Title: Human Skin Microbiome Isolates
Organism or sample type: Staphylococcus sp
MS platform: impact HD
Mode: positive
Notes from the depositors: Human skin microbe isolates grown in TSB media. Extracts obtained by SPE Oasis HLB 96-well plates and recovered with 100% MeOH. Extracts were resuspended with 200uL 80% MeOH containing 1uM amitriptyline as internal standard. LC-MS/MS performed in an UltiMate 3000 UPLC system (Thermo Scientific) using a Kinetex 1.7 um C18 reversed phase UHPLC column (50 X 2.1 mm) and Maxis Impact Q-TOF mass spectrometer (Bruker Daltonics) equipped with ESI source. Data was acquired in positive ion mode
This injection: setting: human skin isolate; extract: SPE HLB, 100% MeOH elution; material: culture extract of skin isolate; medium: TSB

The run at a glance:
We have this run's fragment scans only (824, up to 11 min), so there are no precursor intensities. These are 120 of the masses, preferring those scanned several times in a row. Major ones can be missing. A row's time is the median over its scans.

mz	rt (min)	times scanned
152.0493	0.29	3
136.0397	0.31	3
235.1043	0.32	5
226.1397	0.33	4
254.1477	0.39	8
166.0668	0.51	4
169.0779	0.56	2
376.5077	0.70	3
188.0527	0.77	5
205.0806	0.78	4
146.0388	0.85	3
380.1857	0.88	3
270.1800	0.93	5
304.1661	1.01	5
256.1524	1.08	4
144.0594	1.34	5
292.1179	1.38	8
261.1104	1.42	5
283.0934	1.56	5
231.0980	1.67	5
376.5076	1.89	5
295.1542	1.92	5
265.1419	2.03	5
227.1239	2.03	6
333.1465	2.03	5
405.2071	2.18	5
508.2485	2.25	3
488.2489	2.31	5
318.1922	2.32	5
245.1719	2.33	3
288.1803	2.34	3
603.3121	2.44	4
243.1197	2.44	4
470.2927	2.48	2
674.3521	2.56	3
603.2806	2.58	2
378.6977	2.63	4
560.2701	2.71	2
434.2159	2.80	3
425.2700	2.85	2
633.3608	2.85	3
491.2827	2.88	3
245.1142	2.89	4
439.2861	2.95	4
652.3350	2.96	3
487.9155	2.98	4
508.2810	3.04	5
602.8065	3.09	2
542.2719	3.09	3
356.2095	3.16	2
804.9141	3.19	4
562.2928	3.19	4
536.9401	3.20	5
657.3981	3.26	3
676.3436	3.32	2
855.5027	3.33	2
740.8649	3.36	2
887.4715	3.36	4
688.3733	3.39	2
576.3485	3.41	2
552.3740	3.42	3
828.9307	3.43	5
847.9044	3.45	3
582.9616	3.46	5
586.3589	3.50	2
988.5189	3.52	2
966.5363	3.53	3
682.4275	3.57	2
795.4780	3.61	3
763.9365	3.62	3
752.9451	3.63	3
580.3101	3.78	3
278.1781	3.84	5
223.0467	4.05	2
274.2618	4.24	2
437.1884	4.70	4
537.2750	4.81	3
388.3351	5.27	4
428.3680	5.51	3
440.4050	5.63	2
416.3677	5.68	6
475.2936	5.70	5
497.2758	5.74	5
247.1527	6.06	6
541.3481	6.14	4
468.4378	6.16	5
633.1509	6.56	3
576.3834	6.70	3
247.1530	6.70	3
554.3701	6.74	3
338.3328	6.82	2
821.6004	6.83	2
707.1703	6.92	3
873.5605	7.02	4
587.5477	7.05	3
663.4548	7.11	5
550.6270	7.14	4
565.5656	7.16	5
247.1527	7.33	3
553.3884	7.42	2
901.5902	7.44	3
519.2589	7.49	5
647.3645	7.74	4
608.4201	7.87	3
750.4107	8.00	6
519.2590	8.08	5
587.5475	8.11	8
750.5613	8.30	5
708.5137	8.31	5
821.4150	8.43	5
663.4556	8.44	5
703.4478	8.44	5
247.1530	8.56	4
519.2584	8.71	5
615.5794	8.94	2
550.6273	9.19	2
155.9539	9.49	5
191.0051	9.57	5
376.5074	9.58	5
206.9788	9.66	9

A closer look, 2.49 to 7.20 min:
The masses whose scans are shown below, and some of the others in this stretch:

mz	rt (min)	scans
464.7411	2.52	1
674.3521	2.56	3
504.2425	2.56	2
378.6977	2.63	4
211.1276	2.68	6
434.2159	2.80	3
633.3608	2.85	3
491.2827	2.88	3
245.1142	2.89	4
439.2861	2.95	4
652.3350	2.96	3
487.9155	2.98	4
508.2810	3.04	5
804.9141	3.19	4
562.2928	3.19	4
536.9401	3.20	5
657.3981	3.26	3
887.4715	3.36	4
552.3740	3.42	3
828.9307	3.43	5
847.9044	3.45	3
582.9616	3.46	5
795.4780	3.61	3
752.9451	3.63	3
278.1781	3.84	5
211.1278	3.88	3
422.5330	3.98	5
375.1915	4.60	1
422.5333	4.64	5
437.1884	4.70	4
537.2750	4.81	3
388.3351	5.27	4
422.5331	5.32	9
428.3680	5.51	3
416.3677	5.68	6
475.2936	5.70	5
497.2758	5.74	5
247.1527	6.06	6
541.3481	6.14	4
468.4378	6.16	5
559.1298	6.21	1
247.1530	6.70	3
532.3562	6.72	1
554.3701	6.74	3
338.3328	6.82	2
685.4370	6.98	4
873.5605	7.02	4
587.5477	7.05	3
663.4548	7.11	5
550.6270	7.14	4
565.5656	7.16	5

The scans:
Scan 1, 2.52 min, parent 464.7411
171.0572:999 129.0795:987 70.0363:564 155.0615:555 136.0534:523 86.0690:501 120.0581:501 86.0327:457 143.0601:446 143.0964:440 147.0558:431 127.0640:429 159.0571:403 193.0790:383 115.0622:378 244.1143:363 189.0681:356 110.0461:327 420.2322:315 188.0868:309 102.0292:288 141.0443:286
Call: Low-mass fragments fit 143.0601 C9H7N2+, 141.0443 C9H5N2+.

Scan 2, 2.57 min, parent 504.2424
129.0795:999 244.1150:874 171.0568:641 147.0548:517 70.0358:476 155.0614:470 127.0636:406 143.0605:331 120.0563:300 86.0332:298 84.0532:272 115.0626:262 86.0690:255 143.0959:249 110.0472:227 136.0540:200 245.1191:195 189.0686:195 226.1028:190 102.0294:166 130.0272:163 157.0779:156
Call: Low-mass fragments fit 147.0548 C8H7N2O+, 143.0605 C9H7N2+.

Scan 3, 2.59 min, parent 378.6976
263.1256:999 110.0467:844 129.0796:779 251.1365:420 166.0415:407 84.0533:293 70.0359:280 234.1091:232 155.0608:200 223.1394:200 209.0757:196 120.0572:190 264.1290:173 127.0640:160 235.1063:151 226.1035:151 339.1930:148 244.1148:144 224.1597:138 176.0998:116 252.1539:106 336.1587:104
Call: Low-mass fragments fit 155.0608 C10H7N2+.

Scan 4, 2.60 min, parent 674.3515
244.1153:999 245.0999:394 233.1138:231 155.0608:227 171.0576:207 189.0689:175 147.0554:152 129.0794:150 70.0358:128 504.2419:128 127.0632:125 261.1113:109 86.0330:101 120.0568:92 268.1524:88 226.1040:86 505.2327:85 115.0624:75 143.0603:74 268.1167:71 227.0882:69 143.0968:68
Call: Low-mass fragments fit 155.0608 C10H7N2+, 143.0603 C9H7N2+.

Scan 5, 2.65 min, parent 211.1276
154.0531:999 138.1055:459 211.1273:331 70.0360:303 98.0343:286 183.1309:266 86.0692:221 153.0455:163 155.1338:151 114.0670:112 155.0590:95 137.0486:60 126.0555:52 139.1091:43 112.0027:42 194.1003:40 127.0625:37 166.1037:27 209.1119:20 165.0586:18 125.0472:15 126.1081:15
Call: Unassigned.

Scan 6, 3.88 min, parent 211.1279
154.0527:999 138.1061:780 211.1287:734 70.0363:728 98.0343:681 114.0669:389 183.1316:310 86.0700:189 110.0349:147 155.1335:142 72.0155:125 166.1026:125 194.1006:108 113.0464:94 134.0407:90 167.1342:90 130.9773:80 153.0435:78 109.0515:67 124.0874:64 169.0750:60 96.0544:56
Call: Losses from the precursor: NH3 to 194.1006, CO to 183.1316.

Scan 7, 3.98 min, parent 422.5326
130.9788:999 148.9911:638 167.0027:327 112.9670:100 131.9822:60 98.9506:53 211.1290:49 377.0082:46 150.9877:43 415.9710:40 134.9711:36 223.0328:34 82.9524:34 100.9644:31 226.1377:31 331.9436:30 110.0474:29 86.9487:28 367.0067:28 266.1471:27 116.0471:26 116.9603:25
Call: Likely inorganic or metal-containing ion. Estimated probability 0.80.

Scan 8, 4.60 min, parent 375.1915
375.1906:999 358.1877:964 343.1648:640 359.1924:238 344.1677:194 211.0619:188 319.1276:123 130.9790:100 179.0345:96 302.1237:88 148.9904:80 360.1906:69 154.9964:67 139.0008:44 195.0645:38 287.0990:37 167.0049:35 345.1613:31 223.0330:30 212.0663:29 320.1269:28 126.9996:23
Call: Tentative composition C20H27N2O5+. This ion alone may not settle the call. Estimated probability 0.63.
Assigned peaks:
179.0345: C9H7O4+
211.0619: C13H9NO2+•
343.1648: C19H23N2O4+
358.1877: C20H26N2O4+•
375.1906: C20H27N2O5+ precursor

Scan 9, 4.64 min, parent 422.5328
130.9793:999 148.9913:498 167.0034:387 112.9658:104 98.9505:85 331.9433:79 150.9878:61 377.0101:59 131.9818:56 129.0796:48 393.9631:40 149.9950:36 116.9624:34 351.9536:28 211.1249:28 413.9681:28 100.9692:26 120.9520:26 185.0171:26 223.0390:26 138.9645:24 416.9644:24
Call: Likely inorganic or metal-containing ion. Estimated probability 0.80.

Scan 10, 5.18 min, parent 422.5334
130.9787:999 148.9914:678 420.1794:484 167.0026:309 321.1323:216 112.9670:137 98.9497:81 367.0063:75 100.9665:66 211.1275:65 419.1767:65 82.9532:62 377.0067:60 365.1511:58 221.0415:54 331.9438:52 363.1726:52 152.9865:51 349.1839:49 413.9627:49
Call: Likely inorganic or metal-containing ion. Estimated probability 0.80.

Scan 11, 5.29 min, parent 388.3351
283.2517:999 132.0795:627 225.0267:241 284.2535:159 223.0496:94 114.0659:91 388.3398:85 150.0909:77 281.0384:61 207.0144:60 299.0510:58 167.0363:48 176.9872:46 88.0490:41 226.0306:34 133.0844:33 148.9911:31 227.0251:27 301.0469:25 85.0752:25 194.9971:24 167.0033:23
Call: Low-mass fragments fit 150.0909 C9H12NO+, 114.0659 C4H8N3O+.

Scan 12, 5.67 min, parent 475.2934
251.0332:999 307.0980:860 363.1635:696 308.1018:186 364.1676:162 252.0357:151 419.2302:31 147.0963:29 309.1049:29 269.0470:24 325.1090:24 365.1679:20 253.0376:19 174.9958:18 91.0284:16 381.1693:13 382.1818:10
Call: Tentative composition C26H35N8O+. This ion alone may not settle the call. Much of the strong signal is not assigned to this ion.

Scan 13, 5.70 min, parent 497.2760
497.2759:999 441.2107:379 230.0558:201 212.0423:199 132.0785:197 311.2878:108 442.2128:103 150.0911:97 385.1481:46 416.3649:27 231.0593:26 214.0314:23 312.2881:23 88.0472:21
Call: Tentative composition C26H34N8NaO+. This scan alone may not settle the call. Estimated probability 0.78.
Assigned peaks:
132.0785: C7H11NNa+
150.0911: C9H12NO+
212.0423: C7H5N6NaO+•
230.0558: C12H7N4Na+•
441.2107: C22H26N8NaO+
497.2759: C26H34N8NaO+ precursor

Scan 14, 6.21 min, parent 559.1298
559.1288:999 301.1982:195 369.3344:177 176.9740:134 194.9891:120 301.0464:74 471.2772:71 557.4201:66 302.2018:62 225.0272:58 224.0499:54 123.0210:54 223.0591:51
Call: Tentative composition C26H25ClN6NaO3S+. This scan alone may not settle the call.

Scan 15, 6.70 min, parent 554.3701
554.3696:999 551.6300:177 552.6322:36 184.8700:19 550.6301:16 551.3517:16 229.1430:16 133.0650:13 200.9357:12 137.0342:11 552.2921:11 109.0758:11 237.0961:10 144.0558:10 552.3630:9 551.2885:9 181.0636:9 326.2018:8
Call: Low-mass fragments fit 144.0558 C8H6N3+, 109.0758 C6H9N2+.

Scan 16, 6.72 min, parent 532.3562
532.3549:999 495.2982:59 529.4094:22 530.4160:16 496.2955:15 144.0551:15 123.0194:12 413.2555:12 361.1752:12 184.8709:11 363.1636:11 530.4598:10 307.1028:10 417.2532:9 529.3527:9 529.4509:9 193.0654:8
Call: Low-mass fragments fit 144.0551 C8H6N3+, 123.0194 C5H3N2O2+.

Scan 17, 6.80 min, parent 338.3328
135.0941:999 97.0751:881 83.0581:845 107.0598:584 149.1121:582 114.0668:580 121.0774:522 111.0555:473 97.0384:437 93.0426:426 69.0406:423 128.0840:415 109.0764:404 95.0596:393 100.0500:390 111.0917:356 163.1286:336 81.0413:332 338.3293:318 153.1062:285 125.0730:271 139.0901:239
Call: Low-mass fragments fit 111.0917 C6H11N2+, 111.0555 C5H7N2O+, 109.0764 C6H9N2+, 107.0598 C6H7N2+.

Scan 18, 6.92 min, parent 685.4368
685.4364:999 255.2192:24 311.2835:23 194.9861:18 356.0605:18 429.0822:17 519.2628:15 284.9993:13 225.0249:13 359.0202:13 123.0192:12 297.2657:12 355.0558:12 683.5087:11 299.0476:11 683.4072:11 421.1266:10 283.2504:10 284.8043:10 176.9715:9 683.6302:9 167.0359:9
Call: Composition C42H63NaO4P+; not identified further. This ion alone may not settle the call.

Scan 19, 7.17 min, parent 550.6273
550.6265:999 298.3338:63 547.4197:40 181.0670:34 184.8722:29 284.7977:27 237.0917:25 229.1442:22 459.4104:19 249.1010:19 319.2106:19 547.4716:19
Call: Likely inorganic or metal-containing ion. This scan alone may not settle the call. Estimated probability 0.77.

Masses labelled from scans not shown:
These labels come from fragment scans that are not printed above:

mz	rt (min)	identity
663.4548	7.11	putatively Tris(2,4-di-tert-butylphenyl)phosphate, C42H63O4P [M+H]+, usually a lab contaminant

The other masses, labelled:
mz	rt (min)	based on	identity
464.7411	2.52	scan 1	unknown
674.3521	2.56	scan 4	unknown
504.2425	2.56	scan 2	unknown
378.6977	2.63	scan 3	unknown
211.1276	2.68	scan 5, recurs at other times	unknown (perhaps background, or a peak's tail)
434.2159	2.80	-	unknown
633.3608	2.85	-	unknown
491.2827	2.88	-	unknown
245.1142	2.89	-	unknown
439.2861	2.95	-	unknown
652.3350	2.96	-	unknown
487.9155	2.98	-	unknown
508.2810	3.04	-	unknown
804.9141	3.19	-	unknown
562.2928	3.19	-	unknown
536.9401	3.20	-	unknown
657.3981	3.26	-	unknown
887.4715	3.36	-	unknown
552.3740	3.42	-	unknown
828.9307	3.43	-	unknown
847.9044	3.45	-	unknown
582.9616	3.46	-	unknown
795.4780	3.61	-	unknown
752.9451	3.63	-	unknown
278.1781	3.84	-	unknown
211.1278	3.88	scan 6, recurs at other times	unknown (perhaps background, or a peak's tail)
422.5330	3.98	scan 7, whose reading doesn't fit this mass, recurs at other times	unknown (perhaps background, or a peak's tail)
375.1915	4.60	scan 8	tentatively C20H27N2O5+
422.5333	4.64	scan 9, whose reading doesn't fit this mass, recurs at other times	unknown (perhaps background, or a peak's tail)
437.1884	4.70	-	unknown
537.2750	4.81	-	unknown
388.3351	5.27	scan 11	unknown
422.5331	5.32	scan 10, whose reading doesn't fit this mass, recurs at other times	unknown (perhaps background, or a peak's tail)
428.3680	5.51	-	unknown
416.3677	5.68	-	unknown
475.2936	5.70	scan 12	tentatively C26H35N8O+ (the spectrum may be mixed)
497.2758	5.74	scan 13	tentatively C26H34N8NaO+
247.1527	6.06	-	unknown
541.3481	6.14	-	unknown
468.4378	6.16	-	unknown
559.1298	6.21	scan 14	tentatively C26H25ClN6NaO3S+
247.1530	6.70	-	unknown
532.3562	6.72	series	likely an ethoxylated polymer, in a series 44.026 Da apart in neutral mass
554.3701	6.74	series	likely an ethoxylated polymer, in a series 44.026 Da apart in neutral mass
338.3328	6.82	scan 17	unknown
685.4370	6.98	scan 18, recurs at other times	probably C42H63NaO4P+ (perhaps background, or a peak's tail)
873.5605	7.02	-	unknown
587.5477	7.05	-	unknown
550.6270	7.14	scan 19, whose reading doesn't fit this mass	unknown
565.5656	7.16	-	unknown